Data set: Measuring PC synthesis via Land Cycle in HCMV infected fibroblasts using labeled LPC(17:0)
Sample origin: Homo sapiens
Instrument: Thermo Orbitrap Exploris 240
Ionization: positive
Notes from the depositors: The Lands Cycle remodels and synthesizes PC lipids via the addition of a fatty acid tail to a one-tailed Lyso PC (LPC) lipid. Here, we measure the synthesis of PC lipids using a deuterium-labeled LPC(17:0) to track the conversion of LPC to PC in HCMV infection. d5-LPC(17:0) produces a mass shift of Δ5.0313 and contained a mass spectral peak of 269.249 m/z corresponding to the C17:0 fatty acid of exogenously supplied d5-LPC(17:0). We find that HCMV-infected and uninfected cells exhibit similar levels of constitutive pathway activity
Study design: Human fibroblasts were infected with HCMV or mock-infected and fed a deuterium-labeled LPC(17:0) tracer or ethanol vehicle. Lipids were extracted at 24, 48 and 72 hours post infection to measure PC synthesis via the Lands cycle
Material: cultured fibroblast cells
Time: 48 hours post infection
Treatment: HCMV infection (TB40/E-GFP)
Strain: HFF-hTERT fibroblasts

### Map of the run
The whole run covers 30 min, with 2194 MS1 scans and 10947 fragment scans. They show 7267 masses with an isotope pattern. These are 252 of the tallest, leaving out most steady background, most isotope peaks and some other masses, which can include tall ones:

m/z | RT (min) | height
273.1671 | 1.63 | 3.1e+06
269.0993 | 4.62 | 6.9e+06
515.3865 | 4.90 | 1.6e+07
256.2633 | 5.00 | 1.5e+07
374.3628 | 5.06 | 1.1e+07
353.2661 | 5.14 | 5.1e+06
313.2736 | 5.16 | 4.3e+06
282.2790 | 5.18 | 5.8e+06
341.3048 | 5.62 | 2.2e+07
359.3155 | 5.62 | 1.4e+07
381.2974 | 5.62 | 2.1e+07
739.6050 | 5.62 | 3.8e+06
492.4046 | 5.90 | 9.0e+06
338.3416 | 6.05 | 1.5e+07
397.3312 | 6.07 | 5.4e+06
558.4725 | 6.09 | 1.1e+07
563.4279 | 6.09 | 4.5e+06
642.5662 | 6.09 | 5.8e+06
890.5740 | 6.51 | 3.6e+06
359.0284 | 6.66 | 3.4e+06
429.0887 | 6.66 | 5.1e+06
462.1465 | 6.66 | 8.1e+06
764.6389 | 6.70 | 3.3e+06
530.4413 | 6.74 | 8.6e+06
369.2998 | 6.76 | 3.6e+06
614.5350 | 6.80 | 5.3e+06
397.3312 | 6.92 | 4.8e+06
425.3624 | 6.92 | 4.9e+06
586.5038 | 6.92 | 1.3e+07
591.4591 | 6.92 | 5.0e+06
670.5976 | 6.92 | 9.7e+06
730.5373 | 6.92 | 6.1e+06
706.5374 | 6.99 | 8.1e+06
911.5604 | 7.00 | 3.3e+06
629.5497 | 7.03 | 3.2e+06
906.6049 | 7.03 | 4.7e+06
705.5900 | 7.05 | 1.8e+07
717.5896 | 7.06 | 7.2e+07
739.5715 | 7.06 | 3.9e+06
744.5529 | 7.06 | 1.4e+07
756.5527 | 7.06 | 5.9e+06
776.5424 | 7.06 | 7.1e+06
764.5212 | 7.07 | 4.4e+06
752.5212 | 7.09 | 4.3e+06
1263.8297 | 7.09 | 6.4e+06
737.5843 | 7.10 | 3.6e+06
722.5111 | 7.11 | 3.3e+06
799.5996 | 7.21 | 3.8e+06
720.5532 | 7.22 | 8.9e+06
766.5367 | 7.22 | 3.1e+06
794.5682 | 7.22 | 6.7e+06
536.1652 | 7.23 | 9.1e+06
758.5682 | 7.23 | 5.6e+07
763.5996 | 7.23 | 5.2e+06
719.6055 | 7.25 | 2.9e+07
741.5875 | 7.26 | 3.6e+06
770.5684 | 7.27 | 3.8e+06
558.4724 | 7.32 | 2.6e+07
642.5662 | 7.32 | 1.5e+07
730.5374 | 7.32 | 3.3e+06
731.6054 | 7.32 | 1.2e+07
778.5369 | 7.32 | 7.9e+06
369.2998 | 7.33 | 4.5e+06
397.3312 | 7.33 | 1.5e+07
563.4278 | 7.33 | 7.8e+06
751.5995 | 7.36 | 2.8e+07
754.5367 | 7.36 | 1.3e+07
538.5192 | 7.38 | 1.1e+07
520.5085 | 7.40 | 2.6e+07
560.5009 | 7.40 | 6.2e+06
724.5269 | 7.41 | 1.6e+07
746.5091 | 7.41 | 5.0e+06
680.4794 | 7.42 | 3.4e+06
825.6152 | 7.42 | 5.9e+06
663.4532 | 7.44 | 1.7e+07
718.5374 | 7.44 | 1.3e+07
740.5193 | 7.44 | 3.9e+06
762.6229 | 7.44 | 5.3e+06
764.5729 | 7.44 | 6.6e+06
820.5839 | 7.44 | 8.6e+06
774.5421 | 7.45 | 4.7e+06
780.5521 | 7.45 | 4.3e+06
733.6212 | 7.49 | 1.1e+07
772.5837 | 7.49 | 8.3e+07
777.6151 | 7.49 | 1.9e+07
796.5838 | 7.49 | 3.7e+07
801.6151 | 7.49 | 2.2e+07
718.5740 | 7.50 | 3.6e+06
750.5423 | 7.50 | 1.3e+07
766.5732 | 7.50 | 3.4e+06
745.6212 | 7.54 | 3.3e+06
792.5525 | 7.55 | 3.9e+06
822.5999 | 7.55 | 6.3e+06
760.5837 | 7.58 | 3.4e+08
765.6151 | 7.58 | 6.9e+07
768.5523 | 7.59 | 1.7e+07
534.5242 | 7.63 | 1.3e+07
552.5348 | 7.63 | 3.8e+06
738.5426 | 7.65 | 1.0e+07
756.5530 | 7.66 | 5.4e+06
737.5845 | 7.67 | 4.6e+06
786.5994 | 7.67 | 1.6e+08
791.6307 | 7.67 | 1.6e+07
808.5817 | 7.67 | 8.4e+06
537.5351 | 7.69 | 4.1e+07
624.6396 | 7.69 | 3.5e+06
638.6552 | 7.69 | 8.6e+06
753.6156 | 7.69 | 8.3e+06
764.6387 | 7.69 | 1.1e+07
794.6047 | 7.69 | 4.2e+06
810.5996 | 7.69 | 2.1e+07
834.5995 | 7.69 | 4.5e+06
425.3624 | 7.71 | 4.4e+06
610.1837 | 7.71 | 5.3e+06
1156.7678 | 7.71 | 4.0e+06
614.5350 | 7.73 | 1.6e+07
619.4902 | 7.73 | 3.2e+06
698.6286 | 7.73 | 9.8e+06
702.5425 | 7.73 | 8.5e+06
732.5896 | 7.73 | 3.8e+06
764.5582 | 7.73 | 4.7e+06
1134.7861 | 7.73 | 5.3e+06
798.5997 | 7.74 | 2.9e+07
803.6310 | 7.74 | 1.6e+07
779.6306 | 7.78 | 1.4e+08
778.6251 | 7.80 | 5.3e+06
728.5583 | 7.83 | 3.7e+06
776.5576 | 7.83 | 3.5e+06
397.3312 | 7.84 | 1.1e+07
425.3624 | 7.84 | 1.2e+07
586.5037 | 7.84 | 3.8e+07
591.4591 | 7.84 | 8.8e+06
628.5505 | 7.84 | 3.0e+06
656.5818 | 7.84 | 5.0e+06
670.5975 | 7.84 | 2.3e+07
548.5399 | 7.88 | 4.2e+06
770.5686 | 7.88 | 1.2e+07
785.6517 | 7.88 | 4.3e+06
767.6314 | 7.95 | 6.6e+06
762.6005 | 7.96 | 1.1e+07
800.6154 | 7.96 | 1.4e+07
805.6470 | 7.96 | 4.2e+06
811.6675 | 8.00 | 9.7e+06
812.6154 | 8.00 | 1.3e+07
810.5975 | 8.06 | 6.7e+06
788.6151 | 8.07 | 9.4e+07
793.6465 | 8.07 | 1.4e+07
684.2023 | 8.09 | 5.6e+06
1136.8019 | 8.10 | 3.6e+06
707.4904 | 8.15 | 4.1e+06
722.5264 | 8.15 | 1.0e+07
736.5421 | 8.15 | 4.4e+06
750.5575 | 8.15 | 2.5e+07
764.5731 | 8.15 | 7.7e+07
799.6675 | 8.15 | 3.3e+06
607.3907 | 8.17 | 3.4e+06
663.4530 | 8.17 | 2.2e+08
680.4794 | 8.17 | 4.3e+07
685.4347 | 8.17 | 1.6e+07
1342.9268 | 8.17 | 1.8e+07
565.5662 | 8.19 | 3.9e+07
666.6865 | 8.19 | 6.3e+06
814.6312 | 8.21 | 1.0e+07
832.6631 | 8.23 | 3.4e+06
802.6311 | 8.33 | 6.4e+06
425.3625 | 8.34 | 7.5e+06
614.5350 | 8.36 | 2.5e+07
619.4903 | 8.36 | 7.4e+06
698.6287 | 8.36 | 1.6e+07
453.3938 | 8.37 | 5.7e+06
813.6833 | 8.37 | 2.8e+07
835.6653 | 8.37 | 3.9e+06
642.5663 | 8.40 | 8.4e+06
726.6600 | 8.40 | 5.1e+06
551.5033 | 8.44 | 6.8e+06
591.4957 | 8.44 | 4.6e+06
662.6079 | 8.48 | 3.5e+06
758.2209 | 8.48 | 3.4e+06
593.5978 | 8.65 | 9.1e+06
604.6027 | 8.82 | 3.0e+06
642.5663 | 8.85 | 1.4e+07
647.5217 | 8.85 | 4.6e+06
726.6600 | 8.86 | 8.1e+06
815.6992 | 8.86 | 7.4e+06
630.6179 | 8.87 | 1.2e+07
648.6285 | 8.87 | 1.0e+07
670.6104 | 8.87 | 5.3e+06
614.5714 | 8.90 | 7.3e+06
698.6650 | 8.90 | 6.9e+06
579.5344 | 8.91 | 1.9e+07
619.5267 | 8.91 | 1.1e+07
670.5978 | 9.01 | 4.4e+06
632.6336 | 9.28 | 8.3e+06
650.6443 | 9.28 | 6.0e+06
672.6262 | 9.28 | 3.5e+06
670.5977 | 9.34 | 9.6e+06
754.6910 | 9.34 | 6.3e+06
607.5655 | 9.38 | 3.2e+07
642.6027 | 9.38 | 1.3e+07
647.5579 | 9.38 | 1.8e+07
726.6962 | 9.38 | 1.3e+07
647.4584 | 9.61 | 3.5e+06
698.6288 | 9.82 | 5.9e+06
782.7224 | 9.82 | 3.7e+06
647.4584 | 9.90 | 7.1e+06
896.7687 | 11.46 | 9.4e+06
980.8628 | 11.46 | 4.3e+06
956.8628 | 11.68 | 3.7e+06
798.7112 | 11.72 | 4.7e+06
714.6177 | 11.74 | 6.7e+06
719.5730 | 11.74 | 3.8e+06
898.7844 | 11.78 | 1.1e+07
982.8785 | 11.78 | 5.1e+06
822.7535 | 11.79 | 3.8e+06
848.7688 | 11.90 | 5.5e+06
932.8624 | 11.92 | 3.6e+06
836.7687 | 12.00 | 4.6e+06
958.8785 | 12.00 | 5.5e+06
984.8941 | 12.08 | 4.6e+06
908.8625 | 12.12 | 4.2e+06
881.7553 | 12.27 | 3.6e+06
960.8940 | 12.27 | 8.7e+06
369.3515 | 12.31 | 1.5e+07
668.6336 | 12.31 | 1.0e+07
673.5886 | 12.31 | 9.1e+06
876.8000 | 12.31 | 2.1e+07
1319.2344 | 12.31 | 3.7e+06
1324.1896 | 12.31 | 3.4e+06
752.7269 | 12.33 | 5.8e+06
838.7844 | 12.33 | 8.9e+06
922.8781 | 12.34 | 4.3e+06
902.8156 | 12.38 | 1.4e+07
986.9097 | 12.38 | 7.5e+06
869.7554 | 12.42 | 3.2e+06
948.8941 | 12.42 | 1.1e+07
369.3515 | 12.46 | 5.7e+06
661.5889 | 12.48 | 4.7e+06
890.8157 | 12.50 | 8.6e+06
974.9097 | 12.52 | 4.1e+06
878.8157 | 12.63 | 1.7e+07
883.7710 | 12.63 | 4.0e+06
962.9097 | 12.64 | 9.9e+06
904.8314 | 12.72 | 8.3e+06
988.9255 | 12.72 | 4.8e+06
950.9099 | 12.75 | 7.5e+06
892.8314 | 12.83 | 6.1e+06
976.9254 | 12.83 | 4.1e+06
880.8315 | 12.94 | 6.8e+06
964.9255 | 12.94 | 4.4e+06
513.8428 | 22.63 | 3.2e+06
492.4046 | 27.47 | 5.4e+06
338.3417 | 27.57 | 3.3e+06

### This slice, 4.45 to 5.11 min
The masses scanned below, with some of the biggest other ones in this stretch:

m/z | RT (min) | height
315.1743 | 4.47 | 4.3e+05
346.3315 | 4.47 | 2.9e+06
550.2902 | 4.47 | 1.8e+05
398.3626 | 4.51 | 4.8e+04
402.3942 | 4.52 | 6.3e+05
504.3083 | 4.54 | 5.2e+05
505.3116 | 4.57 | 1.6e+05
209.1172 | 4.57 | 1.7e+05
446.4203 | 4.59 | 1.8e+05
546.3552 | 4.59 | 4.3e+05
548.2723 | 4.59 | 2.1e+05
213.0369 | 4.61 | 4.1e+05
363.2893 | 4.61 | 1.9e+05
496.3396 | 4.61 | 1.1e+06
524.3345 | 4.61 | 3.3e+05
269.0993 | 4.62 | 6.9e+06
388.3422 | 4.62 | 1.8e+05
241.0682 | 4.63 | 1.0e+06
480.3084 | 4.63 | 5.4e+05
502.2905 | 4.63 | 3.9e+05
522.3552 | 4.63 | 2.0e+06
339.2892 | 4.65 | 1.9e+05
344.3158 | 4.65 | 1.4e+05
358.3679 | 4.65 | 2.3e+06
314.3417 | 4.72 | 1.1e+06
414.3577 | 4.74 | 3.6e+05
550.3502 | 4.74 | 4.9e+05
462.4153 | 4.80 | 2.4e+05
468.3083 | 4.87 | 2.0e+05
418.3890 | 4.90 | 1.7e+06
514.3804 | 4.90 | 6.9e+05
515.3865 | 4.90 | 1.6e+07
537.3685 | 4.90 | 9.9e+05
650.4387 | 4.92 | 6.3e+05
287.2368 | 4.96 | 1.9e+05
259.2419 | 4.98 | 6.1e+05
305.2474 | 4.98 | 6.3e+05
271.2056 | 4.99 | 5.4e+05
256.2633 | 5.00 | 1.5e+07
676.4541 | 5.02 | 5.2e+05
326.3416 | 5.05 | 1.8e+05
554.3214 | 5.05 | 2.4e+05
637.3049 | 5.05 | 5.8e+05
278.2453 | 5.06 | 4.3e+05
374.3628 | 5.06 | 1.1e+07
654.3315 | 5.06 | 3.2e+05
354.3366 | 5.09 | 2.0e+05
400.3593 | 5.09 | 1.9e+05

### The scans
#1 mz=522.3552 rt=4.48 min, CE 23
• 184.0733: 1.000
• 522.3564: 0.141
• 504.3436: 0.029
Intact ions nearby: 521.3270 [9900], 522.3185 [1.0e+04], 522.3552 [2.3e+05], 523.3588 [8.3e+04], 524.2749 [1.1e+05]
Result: Composition C26H53NO7P+; not identified further. Confidence 1.00. Likely class: Glycerophospholipids.
Fragment ions:
m/z 184.0733 C5H15NO4P+
m/z 522.3564 C26H53NO7P+ precursor

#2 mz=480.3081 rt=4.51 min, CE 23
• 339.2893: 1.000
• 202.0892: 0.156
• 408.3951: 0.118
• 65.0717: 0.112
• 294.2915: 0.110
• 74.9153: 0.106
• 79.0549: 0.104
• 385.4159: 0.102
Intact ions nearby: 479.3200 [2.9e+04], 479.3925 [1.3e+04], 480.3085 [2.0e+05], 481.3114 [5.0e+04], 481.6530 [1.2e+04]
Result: LPE 18:1, C23H46NO7P, [M+H]+; lysophosphatidylethanolamine by its class-specific fragments.
Fragment ions:
m/z 79.0549 C6H7+
m/z 339.2893 C21H39O3+

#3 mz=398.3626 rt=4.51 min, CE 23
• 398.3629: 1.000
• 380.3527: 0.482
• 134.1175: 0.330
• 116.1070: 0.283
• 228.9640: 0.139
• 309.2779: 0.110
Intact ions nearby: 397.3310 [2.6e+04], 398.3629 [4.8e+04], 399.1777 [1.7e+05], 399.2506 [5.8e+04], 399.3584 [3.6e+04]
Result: Likely formula C24H47NO3 ([M+H]+, ion C24H48NO3+). Confidence 0.87. Likely class: Fatty Acyls.
Fragment ions:
m/z 116.1070 C6H14NO+
m/z 134.1175 C6H16NO2+
m/z 309.2779 C20H37O2+ (loss of C4H11NO)
m/z 380.3527 C24H46NO2+ (loss of H2O)
m/z 398.3629 C24H48NO3+ precursor

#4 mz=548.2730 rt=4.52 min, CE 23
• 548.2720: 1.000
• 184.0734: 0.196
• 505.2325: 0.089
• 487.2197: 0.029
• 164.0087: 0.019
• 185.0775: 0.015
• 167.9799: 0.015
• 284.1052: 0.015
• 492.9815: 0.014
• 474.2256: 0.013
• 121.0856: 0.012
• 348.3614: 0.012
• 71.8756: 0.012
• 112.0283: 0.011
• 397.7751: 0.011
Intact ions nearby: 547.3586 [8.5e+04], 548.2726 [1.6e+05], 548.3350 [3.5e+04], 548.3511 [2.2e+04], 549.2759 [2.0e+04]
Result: Composition C27H44NNaO7P+; not identified further. Confidence 0.97. Likely class: Glycerophospholipids.
Fragment ions:
m/z 121.0856 C5H13O3+
m/z 164.0087 C2H8NNaO4P+
m/z 505.2325 C25H39NaO7P+ (loss of C2H5N)
m/z 548.2720 C27H44NNaO7P+ precursor

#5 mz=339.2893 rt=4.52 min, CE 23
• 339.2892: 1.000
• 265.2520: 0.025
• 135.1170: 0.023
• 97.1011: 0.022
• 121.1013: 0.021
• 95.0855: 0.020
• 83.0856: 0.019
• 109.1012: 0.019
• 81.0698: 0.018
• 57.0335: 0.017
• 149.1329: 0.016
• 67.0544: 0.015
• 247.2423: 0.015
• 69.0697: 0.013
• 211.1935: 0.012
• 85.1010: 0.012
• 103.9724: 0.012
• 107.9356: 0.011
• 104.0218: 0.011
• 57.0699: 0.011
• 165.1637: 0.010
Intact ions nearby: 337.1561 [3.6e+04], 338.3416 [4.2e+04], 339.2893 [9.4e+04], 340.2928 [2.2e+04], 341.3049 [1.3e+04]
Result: Comes out with scan 2, which has this ion among its fragments, so it may be a piece broken off in the ion source. Going by this scan only: Composition C21H39O3+; not identified further. Confidence 0.99. Likely class: Glycerolipids.
Fragment ions:
m/z 57.0335 C3H5O+
m/z 57.0699 C4H9+
m/z 67.0544 C5H7+
m/z 69.0697 C5H9+
m/z 81.0698 C6H9+
m/z 83.0856 C6H11+
m/z 85.1010 C6H13+
m/z 95.0855 C7H11+
m/z 97.1011 C7H13+
m/z 109.1012 C8H13+
m/z 121.1013 C9H13+
m/z 135.1170 C10H15+
m/z 149.1329 C11H17+
m/z 165.1637 C12H21+
m/z 247.2423 C18H31+ (loss of C3H8O3)
m/z 265.2520 C18H33O+ (loss of C3H6O2)
m/z 339.2892 C21H39O3+ precursor

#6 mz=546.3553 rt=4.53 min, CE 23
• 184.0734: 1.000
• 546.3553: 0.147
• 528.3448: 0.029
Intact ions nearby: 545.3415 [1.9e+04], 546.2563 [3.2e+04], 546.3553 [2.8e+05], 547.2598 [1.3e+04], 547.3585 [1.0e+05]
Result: Composition C28H53NO7P+; not identified further. Confidence 0.99. Likely class: Glycerophospholipids.
Fragment ions:
m/z 184.0734 C5H15NO4P+
m/z 546.3553 C28H53NO7P+ precursor

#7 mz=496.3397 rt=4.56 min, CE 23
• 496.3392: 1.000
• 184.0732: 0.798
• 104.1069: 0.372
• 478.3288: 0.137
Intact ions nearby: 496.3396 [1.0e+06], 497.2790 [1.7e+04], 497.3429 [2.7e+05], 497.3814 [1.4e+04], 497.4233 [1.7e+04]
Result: Composition C24H51NO7P+; not identified further. Confidence 0.99. Likely class: Glycerophospholipids.
Fragment ions:
m/z 104.1069 C5H14NO+
m/z 184.0732 C5H15NO4P+
m/z 478.3288 C24H49NO6P+ (loss of H2O)
m/z 496.3392 C24H51NO7P+ precursor

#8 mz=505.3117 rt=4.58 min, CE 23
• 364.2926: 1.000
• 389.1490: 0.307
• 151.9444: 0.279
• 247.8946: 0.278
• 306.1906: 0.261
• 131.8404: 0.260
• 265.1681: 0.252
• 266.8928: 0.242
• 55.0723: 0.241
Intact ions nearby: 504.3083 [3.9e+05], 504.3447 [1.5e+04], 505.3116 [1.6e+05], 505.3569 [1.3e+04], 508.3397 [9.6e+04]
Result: Tentative composition C25H47NO7P+. The selected precursor is its M+1 isotope peak.

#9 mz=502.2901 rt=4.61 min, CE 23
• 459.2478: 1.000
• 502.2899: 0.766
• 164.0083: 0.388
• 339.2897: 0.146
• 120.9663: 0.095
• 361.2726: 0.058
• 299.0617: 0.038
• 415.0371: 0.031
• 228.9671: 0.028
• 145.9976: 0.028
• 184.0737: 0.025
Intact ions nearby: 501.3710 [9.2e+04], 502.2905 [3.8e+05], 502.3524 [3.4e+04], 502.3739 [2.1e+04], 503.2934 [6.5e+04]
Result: Comes out with scan 2, and the two masses fit one molecule, C23H46NO7P, as [M+H]+ there and [M+Na]+ here. [M+Na]+ of C23H46NO7P. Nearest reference: LPE 18:1; the fit is partial. (lysophosphatidylethanolamine).
Fragment ions:
m/z 145.9976 C2H6NNaO3P+
m/z 164.0083 C2H8NNaO4P+
m/z 339.2897 C21H39O3+
m/z 459.2478 C21H41NaO7P+ (loss of C2H5N)
m/z 502.2899 C23H46NNaO7P+ precursor

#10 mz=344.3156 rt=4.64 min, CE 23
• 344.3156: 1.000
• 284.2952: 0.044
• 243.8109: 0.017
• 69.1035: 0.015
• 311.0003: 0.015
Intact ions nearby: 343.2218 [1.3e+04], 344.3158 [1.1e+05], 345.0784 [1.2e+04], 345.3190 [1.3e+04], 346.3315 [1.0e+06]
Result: Composition C20H42NO3+; not identified further.

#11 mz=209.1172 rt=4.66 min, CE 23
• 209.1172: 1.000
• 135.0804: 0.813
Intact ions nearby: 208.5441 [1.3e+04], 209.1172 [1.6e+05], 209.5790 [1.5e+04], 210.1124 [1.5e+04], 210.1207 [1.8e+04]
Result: Composition C12H17O3+; not identified further. Confidence 0.99.
Fragment ions:
m/z 135.0804 C9H11O+ (loss of C3H6O2)
m/z 209.1172 C12H17O3+ precursor

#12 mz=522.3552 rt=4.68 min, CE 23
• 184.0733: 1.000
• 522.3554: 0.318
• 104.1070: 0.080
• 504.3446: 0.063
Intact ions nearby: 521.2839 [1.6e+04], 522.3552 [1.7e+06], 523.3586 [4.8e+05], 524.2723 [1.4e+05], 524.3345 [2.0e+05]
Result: Composition C26H53NO7P+; not identified further. Confidence 1.00. Likely class: Glycerophospholipids.
Fragment ions:
m/z 104.1070 C5H14NO+
m/z 184.0733 C5H15NO4P+
m/z 504.3446 C26H51NO6P+ (loss of H2O)
m/z 522.3554 C26H53NO7P+ precursor

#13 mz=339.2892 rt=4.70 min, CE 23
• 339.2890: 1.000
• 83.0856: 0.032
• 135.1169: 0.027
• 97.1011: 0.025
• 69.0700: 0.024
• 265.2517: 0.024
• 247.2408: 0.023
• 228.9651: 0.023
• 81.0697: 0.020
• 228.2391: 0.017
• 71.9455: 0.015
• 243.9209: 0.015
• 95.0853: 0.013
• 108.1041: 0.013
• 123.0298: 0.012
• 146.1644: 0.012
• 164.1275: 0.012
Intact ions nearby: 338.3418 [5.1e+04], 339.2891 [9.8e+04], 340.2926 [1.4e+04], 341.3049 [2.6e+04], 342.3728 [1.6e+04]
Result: Appears at about the same time as scan 2, whose fragments include this mass, so it may be a piece formed before the scan. Without that clue: Composition C21H39O3+; not identified further. Confidence 0.98.
Fragment ions:
m/z 69.0700 C5H9+
m/z 81.0697 C6H9+
m/z 83.0856 C6H11+
m/z 95.0853 C7H11+
m/z 97.1011 C7H13+
m/z 135.1169 C10H15+
m/z 265.2517 C18H33O+ (loss of C3H6O2)
m/z 339.2890 C21H39O3+ precursor
Candidates for C21H38O3 [M+H]+, with the chance of each:
Glycidyl oleate, CCCCCCCCC=CCCCCCCCC(=O)OCC1CO1: 0.21
not listed: 0.79

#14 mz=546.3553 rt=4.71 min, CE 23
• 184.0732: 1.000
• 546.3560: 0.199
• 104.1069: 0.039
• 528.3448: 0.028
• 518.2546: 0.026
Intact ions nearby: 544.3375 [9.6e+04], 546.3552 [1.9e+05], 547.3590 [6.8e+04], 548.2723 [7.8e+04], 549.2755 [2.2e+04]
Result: Level 3: LPC 20:3 | C28H52NO7P | [M+H]+.
Fragment ions:
m/z 184.0732 C5H15NO4P+
m/z 546.3560 C28H53NO7P+ precursor

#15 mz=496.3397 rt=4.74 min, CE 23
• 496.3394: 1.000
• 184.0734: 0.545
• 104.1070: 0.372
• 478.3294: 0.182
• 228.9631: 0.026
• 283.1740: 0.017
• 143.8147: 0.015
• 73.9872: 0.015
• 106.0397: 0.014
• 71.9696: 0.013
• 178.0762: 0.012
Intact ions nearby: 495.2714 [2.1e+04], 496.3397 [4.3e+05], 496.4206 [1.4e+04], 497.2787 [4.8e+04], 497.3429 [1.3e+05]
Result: Lipid: LPC 16:0 (C24H50NO7P, [M+H]+).
Fragment ions:
m/z 104.1070 C5H14NO+
m/z 184.0734 C5H15NO4P+
m/z 478.3294 C24H49NO6P+ (loss of H2O)
m/z 496.3394 C24H51NO7P+ precursor

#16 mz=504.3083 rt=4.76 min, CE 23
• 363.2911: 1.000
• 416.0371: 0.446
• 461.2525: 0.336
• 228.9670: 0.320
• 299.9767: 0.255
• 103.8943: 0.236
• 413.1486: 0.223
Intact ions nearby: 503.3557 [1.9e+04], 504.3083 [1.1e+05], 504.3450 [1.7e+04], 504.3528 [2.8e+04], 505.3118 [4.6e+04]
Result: [M+H]+ of LPE 20:3, C25H46NO7P (rule-based lipid annotation). Double-bond position and branching are not determined.
Fragment ions:
m/z 461.2525 C22H40NO7P+•

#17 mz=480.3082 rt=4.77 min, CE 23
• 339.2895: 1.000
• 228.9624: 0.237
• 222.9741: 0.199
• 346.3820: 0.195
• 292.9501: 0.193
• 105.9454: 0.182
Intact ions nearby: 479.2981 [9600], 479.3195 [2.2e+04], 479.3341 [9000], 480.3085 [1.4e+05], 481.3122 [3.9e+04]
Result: lysophosphatidylethanolamine; LPE 18:1; C23H46NO7P; [M+H]+.
Fragment ions:
m/z 339.2895 C21H39O3+

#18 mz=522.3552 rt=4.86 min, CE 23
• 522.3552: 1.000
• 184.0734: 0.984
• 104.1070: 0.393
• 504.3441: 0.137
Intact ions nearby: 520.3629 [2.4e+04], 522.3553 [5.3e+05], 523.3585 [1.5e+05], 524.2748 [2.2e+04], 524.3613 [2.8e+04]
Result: lysophosphatidylcholine; LPC 18:1; C26H52NO7P; [M+H]+.
Fragment ions:
m/z 104.1070 C5H14NO+
m/z 184.0734 C5H15NO4P+
m/z 504.3441 C26H51NO6P+ (loss of H2O)
m/z 522.3552 C26H53NO7P+ precursor

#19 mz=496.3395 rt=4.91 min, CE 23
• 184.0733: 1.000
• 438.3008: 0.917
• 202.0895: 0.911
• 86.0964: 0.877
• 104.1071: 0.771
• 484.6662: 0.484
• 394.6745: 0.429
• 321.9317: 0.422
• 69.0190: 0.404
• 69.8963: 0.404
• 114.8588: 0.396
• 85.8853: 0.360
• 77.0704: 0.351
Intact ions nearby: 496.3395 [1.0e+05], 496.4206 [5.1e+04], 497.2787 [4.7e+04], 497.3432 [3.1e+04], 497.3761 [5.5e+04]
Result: Level 3: LPC 16:0 | C24H50NO7P | [M+H]+.
Fragment ions:
m/z 86.0964 C5H12N+
m/z 104.1071 C5H14NO+
m/z 184.0733 C5H15NO4P+

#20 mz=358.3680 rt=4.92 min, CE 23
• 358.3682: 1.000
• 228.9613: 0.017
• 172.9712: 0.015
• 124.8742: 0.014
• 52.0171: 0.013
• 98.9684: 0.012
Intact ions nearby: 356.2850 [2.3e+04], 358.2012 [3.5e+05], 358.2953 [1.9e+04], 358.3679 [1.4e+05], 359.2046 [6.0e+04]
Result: Tentative composition C22H48NO2+. The spectrum may be mixed.

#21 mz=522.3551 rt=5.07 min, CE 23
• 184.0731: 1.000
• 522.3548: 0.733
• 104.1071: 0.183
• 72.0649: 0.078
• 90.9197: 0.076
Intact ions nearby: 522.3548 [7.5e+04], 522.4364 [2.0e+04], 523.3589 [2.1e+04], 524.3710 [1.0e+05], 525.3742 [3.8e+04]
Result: Composition C26H53NO7P+; not identified further. Confidence 1.00. Likely class: Glycerophospholipids.
Fragment ions:
m/z 104.1071 C5H14NO+
m/z 184.0731 C5H15NO4P+
m/z 522.3548 C26H53NO7P+ precursor

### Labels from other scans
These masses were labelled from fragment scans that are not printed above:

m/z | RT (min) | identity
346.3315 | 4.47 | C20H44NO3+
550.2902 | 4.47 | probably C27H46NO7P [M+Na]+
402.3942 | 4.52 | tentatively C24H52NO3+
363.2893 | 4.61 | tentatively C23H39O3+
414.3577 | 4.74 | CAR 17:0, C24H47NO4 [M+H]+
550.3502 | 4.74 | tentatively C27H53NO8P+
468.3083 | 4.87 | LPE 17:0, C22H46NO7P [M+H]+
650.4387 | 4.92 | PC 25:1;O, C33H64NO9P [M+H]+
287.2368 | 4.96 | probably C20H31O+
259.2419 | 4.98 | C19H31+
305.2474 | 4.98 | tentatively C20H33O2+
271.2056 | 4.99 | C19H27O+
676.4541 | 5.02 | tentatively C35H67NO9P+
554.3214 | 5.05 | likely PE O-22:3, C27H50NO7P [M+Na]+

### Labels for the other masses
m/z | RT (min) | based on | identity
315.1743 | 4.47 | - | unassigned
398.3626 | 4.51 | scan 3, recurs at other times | probably C24H47NO3 [M+H]+ (perhaps background, or a peak's tail)
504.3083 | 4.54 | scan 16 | LPE 20:3, C25H46NO7P [M+H]+
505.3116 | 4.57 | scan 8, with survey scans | probably an isotope peak of 504.3083
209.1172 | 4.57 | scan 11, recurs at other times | C12H17O3+ (perhaps background, or a peak's tail)
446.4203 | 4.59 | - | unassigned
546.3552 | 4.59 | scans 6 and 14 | LPC 20:3, C28H52NO7P [M+H]+
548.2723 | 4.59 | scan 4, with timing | C27H44NNaO7P+, though it may just be [M+2Na-H]+ of the molecule that gives 504.3083 (LPE 20:3)
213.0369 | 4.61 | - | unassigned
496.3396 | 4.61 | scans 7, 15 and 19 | LPC 16:0, C24H50NO7P [M+H]+
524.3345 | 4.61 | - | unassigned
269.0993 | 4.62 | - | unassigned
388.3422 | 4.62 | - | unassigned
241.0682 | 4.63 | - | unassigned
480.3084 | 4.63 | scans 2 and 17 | LPE 18:1, C23H46NO7P [M+H]+
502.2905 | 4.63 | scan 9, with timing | probably [M+Na]+ of the molecule that gives 480.3084 (LPE 18:1)
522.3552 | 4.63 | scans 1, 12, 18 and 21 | LPC 18:1, C26H52NO7P [M+H]+
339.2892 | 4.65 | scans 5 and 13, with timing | C21H39O3+, probably an in-source fragment of the molecule that gives 480.3084 (LPE 18:1)
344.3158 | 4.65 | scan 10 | probably C20H42NO3+
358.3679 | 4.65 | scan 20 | tentatively C22H48NO2+ (the spectrum may be mixed)
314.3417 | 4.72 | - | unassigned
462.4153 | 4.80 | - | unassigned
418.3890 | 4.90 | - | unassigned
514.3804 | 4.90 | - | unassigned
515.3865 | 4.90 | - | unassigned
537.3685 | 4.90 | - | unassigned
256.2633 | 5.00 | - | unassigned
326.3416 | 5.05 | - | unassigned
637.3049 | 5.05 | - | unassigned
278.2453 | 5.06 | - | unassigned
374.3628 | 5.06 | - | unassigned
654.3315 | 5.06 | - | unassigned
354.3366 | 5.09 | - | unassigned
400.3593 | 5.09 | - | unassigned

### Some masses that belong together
- At 4.63 min, 3 masses probably come from one molecule, LPE 18:1 (C23H46NO7P): 480.3084 [M+H]+, 502.2905 [M+Na]+ and 339.2892 fragment.